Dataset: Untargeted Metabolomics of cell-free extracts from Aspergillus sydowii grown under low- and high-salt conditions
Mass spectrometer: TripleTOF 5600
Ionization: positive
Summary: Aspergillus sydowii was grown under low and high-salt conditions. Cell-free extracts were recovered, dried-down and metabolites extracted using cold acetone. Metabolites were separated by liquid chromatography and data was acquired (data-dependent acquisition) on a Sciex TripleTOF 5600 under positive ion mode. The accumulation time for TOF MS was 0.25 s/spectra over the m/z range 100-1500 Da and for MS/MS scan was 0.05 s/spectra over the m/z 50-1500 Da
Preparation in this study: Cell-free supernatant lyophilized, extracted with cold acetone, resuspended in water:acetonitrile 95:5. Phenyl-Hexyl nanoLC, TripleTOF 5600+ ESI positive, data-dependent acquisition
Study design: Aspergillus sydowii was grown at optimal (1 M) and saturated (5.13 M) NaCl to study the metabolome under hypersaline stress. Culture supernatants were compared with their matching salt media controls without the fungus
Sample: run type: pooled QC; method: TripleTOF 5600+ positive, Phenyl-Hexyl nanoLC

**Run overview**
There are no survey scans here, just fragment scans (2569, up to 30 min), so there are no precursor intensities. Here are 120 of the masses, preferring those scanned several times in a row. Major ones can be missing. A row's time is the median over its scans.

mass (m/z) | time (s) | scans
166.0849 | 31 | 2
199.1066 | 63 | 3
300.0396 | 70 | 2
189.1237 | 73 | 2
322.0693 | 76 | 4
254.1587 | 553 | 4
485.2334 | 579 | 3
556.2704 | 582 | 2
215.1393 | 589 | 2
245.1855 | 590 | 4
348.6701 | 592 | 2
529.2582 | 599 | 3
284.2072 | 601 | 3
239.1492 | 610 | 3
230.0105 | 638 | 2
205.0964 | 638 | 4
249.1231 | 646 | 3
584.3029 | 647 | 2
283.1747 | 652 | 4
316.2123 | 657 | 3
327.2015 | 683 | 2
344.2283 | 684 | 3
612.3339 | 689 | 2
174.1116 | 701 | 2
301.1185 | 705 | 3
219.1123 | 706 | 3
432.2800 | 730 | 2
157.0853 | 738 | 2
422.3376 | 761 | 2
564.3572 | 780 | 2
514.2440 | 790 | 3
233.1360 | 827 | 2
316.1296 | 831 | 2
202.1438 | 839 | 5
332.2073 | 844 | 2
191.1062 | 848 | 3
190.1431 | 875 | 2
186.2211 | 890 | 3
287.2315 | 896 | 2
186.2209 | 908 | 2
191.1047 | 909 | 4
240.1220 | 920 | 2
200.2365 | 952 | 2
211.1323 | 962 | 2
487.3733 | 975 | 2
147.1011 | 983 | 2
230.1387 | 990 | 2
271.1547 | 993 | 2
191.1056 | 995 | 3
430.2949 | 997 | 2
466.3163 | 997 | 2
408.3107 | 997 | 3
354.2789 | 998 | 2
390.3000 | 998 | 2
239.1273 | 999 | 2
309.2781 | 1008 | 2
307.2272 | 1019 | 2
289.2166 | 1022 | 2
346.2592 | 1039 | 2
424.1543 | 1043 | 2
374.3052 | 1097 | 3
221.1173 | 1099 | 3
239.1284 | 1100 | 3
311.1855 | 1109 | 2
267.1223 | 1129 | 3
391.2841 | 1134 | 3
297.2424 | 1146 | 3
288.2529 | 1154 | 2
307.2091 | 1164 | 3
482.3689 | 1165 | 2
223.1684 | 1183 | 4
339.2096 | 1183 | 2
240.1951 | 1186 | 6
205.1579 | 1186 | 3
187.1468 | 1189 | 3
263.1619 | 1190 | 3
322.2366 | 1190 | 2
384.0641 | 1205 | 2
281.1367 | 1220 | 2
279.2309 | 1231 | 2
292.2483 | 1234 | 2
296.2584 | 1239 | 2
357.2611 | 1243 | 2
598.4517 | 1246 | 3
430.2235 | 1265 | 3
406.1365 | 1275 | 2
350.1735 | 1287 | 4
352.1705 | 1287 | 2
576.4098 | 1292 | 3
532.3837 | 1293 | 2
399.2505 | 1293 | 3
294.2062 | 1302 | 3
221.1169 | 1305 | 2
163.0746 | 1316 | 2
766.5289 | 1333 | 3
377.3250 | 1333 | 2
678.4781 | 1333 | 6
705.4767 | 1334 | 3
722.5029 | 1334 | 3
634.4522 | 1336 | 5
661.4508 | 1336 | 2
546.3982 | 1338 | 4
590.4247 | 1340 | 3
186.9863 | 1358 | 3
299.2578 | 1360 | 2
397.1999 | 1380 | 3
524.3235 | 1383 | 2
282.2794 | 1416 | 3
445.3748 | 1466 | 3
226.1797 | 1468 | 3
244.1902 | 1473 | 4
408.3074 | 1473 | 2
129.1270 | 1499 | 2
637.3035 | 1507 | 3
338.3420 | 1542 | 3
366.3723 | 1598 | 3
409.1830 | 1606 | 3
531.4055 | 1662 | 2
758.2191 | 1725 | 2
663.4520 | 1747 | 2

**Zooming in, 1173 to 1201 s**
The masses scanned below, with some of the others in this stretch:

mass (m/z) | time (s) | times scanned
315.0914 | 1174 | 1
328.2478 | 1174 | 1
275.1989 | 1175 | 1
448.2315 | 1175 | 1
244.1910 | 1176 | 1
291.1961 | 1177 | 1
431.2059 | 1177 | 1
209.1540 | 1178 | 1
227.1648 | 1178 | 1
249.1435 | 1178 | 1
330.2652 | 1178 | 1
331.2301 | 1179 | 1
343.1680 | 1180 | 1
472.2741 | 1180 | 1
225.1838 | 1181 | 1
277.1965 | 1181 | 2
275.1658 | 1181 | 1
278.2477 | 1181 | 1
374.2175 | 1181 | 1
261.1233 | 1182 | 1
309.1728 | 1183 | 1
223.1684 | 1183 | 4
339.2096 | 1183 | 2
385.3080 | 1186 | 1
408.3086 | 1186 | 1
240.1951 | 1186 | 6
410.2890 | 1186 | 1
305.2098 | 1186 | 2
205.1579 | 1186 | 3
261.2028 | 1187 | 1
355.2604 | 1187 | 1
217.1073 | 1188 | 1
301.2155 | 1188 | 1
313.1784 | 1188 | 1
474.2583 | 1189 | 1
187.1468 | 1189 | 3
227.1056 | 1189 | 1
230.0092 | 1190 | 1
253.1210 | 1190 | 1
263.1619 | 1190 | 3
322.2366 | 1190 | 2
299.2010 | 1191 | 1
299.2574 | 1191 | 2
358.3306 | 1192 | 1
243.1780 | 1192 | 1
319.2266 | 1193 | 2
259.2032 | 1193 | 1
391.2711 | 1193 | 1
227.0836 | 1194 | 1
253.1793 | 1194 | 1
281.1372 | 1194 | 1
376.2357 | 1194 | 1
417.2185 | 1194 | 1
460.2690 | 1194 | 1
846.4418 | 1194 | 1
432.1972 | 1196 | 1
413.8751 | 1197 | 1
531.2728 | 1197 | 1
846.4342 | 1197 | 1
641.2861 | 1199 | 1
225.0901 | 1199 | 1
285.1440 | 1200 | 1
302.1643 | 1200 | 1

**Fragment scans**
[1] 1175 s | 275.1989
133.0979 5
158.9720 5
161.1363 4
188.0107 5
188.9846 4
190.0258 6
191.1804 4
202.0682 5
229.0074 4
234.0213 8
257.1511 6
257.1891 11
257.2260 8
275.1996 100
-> Best ion formula, uncertain: C18H27O2+.

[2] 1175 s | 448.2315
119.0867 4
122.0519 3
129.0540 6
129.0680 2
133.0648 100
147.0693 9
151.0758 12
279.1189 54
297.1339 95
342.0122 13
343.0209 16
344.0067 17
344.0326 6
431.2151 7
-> Likely formula C24H30O7 ([M+NH4]+, ion C24H34NO7+).
Assigned peaks: 129.0540 = C6H9O3+ | 133.0648 = C9H9O+ | 151.0758 = C9H11O2+ | 297.1339 = C15H21O6+

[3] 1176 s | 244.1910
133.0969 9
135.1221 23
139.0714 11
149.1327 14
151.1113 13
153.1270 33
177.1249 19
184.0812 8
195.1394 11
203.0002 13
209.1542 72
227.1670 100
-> [M+NH4]+ of C13H22O3, probably Methyl dihydrojasmonate, CCCCCC1C(=O)CCC1CC(=O)OC.
Assigned peaks: 149.1327 = C11H17+ | 151.1113 = C10H15O+ | 153.1270 = C10H17O+ (*C1CCC(=O)C1CCCCC) | 195.1394 = C12H19O2+ | 209.1542 = C13H21O2+ loss of H2O + NH3 | 227.1670 = C13H23O3+ loss of NH3
Ranked candidates for C13H22O3 [M+NH4]+: Methyl dihydrojasmonate, CCCCCC1C(=O)CCC1CC(=O)OC 0.72 | methyl 2-(3-oxo-1-pentylcyclopentyl)acetate, CCCCCC1(CC(=O)OC)CCC(=O)C1 0.04 | methyl 2-(5-tert-butyl-2-oxocyclohexyl)acetate, COC(=O)CC1CC(C(C)(C)C)CCC1=O 0.03 | methyl (3S)-3-[(1S)-2-oxocyclopentyl]heptanoate, CCCCC(CC(=O)OC)C1CCCC1=O 0.03 | none of these 0.18

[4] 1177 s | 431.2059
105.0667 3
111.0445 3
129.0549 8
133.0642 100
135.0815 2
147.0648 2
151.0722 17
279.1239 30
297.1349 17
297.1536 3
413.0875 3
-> Appears at about the same time as scan 2, and the two masses fit one molecule, C24H30O7, as [M+NH4]+ there and [M+H]+ here. The ion is then C24H31O7+.
Assigned peaks: 129.0549 = C6H9O3+ | 133.0642 = C9H9O+ | 279.1239 = C15H19O5+ | 297.1349 = C15H21O6+

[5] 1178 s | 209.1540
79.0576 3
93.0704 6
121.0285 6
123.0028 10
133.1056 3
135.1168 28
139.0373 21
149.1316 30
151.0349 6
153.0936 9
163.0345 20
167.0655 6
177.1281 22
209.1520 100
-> Best ion formula, uncertain: C13H21O2+.
Assigned peaks: 93.0704 = C7H9+ | 135.1168 = C10H15+ loss of C3H6O2 | 149.1316 = C11H17+ loss of C2H4O2 | 177.1281 = C12H17O+ loss of CH4O | 209.1520 = C13H21O2+ (precursor)

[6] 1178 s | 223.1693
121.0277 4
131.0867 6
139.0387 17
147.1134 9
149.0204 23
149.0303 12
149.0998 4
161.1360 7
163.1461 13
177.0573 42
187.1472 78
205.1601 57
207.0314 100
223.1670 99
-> Neutral losses: H2O to 205.1601.

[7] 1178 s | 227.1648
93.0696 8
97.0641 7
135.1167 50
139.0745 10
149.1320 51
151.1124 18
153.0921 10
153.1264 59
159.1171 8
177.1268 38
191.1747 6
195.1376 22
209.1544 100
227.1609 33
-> Appears at about the same time as scan 3, and the two masses fit one molecule, C13H22O3, as [M+NH4]+ there and [M+H]+ here. So this ion is probably C13H23O3+.
Assigned peaks: 93.0696 = C7H9+ | 97.0641 = C6H9O+ | 135.1167 = C10H15+ loss of C3H8O3 | 139.0745 = C8H11O2+ loss of C5H12O | 149.1320 = C11H17+ loss of C2H6O3 | 151.1124 = C10H15O+ loss of C3H8O2 | 153.0921 = C9H13O2+ loss of C4H10O | 153.1264 = C10H17O+ loss of C3H6O2 | 159.1171 = C12H15+ | 177.1268 = C12H17O+ | 195.1376 = C12H19O2+ loss of CH4O | 209.1544 = C13H21O2+ loss of H2O

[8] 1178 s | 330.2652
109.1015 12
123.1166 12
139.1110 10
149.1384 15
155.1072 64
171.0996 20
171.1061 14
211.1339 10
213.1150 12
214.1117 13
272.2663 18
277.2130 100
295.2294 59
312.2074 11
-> Likely formula C18H32O4 ([M+NH4]+, ion C18H36NO4+).

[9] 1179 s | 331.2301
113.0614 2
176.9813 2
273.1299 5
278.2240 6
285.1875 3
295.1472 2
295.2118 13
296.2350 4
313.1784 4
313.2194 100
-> Neutral losses: H2O to 313.2194, 2 H2O to 295.2118. Ranked ion formulas (unconfirmed): C18H35O3S+, score 0.50.

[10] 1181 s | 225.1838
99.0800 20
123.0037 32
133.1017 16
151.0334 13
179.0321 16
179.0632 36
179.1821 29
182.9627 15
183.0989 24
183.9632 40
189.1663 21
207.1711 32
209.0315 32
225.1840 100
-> Best ion formula, uncertain: C14H25O2+. This scan alone may not settle the call.

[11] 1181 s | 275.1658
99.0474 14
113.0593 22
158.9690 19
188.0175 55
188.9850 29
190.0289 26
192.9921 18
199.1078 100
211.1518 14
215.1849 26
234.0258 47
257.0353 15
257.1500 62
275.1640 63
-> Best ion formula, uncertain: C17H23O3+. This scan alone may not settle the call.

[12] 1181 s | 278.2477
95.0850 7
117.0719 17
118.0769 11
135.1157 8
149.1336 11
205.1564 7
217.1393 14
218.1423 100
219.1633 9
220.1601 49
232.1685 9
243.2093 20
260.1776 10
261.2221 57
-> Best ion formula, uncertain: C18H32NO+.

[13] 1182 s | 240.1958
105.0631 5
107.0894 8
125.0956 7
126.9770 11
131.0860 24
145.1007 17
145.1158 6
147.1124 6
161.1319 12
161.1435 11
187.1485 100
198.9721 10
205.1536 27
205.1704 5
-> The ion is C14H26NO2+. This scan alone may not settle the call.
Assigned peaks: 125.0956 = C8H13O+ | 131.0860 = C10H11+ | 145.1007 = C11H13+ | 161.1319 = C12H17+ | 187.1485 = C14H19+ loss of 2 H2O + NH3

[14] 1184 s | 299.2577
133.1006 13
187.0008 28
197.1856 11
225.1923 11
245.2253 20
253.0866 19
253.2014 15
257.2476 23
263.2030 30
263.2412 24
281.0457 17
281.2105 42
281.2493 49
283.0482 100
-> Best ion formula, uncertain: C18H35O3+.

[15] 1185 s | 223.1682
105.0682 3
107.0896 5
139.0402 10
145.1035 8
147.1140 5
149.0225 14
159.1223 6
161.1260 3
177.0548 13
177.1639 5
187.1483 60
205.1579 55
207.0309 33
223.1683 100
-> Likely formula C14H22O2 ([M+H]+, ion C14H23O2+).
Assigned peaks: 177.1639 = C13H21+ loss of CH2O2 | 187.1483 = C14H19+ loss of 2 H2O | 205.1579 = C14H21O+ loss of H2O | 223.1683 = C14H23O2+ (precursor)

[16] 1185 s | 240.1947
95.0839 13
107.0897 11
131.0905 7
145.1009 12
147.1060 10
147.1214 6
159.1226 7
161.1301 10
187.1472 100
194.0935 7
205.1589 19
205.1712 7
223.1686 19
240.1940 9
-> Appears at about the same time as scan 15, and the two masses fit one molecule, C14H22O2, as [M+H]+ there and [M+NH4]+ here. So this ion is probably C14H26NO2+.
Assigned peaks: 145.1009 = C11H13+ | 187.1472 = C14H19+ loss of 2 H2O + NH3 | 205.1589 = C14H21O+ loss of H2O + NH3 | 223.1686 = C14H23O2+ loss of NH3 | 240.1940 = C14H26NO2+ (precursor)

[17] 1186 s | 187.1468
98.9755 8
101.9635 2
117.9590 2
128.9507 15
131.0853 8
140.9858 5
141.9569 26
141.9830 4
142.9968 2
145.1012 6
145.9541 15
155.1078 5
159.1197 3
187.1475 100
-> Best ion formula, uncertain: C14H19+. This ion alone may not settle the call.

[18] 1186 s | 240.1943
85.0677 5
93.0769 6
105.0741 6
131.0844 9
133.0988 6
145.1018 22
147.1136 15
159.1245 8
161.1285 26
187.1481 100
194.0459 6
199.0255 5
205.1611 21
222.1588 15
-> Elutes with scan 15, and the two masses fit one molecule, C14H22O2, as [M+H]+ there and [M+NH4]+ here. So this ion is probably C14H26NO2+.
Assigned peaks: 131.0844 = C10H11+ | 145.1018 = C11H13+ | 187.1481 = C14H19+ loss of 2 H2O + NH3 | 205.1611 = C14H21O+ loss of H2O + NH3
Ranked candidates for C14H22O2 [M+NH4]+: Rishitin, C=C(C)C1CCC2=C(C1)C(C)C(O)C(O)C2 0.17 | none of these 0.83

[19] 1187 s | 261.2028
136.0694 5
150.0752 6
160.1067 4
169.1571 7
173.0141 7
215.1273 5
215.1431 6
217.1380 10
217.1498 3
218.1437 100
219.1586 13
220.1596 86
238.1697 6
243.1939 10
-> Neutral losses: H2O to 243.1939, C3H6 to 219.1586.

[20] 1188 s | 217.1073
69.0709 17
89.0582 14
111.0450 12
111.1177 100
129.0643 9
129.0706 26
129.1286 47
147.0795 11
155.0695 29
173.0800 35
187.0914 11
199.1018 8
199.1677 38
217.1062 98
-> By mass alone: 129.0706 C10H9+, 111.1177 C8H15+, 69.0709 C5H9+.

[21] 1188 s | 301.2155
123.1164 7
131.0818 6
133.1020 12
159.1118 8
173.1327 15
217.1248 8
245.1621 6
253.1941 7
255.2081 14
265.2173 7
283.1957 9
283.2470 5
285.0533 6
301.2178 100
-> The ion is C20H29O2+.

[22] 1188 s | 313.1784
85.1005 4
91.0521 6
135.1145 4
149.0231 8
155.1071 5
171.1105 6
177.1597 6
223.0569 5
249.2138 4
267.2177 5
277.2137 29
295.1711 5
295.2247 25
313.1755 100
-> The ion is C18H26NaO3+. This ion alone may not settle the call.

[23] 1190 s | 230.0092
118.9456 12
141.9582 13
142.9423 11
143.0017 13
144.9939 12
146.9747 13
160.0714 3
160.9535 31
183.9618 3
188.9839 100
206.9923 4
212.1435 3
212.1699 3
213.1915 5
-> Likely inorganic or metal-containing ion.

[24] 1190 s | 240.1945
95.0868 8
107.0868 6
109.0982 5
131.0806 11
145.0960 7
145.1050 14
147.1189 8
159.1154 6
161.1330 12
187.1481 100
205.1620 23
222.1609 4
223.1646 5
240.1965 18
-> Appears at about the same time as scan 15, and the two masses fit one molecule, C14H22O2, as [M+H]+ there and [M+NH4]+ here. So this ion is probably C14H26NO2+.
Assigned peaks: 95.0868 = C7H11+ | 107.0868 = C8H11+ | 147.1189 = C11H15+ | 161.1330 = C12H17+ | 187.1481 = C14H19+ loss of 2 H2O + NH3 | 240.1965 = C14H26NO2+ (precursor)

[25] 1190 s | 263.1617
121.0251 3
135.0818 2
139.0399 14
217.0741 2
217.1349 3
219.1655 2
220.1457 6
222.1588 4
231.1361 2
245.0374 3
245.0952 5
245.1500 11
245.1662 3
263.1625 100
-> The ion is C16H23O3+. This scan alone may not settle the call.

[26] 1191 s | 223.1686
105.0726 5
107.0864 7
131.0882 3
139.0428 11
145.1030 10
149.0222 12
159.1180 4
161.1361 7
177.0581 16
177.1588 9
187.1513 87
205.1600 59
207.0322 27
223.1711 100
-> Likely formula C14H22O2 ([M+H]+, ion C14H23O2+).

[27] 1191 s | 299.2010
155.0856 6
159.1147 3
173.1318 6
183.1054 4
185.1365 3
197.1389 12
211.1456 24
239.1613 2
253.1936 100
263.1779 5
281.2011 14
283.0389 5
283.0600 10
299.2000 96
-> The ion is C20H27O2+. This scan alone may not settle the call.
Assigned peaks: 155.0856 = C12H11+ | 173.1318 = C13H17+ | 253.1936 = C19H25+ loss of CH2O2 | 263.1779 = C20H23+ loss of 2 H2O | 299.2000 = C20H27O2+ (precursor)

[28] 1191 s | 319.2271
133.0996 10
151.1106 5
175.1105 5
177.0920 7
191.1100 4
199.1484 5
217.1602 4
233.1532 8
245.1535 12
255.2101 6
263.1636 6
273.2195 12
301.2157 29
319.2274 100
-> The ion is C20H31O3+.
Assigned peaks: 151.1106 = C10H15O+ | 175.1105 = C12H15O+ | 177.0920 = C11H13O2+ | 199.1484 = C15H19+ | 217.1602 = C15H21O+ | 233.1532 = C15H21O2+ loss of C5H10O | 245.1535 = C16H21O2+ loss of C4H10O | 255.2101 = C19H27+ loss of CH2O2 + H2O | 263.1636 = C16H23O3+ loss of C4H8 | 273.2195 = C19H29O+ loss of CH2O2 | 301.2157 = C20H29O2+ loss of H2O | 319.2274 = C20H31O3+ (precursor)

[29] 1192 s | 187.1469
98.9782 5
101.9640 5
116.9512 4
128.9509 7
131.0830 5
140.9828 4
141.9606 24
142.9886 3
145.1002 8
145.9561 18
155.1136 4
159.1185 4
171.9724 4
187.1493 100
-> The ion is C14H19+. May be an in-source fragment.

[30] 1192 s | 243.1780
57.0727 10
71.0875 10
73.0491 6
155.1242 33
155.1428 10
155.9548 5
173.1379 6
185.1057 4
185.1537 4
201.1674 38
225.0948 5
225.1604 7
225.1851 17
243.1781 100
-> Neutral losses: C2H2O to 201.1674.

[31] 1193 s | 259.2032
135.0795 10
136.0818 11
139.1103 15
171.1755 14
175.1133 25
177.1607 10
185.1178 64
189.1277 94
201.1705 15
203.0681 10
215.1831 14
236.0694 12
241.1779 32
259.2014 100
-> No annotation.

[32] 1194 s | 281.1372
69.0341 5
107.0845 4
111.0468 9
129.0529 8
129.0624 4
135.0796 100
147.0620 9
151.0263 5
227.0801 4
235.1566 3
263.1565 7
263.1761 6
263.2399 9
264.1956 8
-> The ion is C15H21O5+. This scan alone may not settle the call.
Assigned peaks: 69.0341 = C4H5O+ | 135.0796 = C9H11O+

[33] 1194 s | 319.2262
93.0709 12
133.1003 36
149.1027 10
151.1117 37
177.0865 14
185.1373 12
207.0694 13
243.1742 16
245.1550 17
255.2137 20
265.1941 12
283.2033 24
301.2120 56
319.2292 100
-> The ion is C20H31O3+.

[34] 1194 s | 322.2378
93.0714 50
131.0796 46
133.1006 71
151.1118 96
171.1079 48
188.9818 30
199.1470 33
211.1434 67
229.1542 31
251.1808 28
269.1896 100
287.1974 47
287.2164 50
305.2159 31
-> By mass alone: 93.0714 C7H9+. Ranked ion formulas (unconfirmed): C19H32NO3+, score 0.33.

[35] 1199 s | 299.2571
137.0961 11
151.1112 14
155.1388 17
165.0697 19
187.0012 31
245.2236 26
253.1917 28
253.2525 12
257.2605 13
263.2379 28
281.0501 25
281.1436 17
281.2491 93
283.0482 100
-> Best ion formula, uncertain: C18H35O3+.

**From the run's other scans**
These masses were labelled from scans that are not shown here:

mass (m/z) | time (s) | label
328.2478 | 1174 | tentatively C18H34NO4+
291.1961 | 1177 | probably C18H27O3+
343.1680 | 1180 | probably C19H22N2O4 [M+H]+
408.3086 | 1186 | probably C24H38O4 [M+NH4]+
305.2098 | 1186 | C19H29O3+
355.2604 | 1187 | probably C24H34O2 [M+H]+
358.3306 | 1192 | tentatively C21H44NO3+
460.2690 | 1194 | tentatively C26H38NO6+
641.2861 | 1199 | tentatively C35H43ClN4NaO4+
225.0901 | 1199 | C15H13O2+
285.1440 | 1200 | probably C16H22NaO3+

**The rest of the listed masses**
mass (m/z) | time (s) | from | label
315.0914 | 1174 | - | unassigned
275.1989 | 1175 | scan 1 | tentatively C18H27O2+
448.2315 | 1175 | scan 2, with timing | probably [M+NH4]+ of the molecule that gives 431.2059 (C24H30O7)
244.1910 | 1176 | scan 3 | likely Methyl dihydrojasmonate, C13H22O3 [M+NH4]+
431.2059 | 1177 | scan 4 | probably C24H30O7 [M+H]+
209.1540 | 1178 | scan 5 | tentatively C13H21O2+
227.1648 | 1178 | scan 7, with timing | probably [M+H]+ of the molecule that gives 244.1910 (likely Methyl dihydrojasmonate)
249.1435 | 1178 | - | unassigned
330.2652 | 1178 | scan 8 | probably C18H32O4 [M+NH4]+
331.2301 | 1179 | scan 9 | unassigned
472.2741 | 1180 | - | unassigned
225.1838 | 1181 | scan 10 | tentatively C14H25O2+
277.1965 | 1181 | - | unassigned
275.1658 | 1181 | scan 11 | tentatively C17H23O3+
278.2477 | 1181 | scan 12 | tentatively C18H32NO+
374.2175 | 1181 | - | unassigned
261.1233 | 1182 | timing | probably [M+K]+ of the molecule that gives 223.1684 (C14H22O2)
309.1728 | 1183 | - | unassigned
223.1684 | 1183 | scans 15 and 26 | probably C14H22O2 [M+H]+
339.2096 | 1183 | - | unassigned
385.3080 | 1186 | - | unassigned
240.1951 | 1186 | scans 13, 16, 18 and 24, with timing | probably [M+NH4]+ of the molecule that gives 223.1684 (C14H22O2)
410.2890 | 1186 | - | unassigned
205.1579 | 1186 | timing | probably [M+H-H2O]+ of the molecule that gives 223.1684 (C14H22O2)
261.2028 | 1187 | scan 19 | unassigned
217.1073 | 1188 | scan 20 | unassigned
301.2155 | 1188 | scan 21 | probably C20H29O2+
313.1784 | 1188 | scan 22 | probably C18H26NaO3+
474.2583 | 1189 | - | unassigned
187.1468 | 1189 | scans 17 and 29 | tentatively C14H19+
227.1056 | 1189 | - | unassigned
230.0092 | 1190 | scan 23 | probably an inorganic or metal-containing ion
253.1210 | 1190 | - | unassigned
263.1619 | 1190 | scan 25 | probably C16H23O3+
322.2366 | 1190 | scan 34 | unassigned
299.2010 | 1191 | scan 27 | probably C20H27O2+
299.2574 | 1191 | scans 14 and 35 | tentatively C18H35O3+
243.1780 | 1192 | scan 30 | unassigned
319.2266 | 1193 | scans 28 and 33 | C20H31O3+
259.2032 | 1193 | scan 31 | unassigned
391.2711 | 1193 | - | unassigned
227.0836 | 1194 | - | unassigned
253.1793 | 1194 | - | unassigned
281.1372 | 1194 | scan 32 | probably C15H21O5+
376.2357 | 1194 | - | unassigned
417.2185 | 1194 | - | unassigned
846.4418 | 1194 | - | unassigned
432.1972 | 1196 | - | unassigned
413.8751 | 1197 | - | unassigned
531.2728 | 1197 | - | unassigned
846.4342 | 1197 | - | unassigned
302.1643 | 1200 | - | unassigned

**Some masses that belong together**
- At 1176 s, 2 masses probably come from one molecule, likely Methyl dihydrojasmonate (C13H22O3): 244.1910 [M+NH4]+ and 227.1648 [M+H]+.
- At 1177 s, 2 masses probably come from one molecule, C24H30O7: 431.2059 [M+H]+ and 448.2315 [M+NH4]+.
- At 1183 s, 4 masses probably come from one molecule, C14H22O2: 223.1684 [M+H]+, 240.1951 [M+NH4]+, 261.1233 [M+K]+ and 205.1579 [M+H-H2O]+.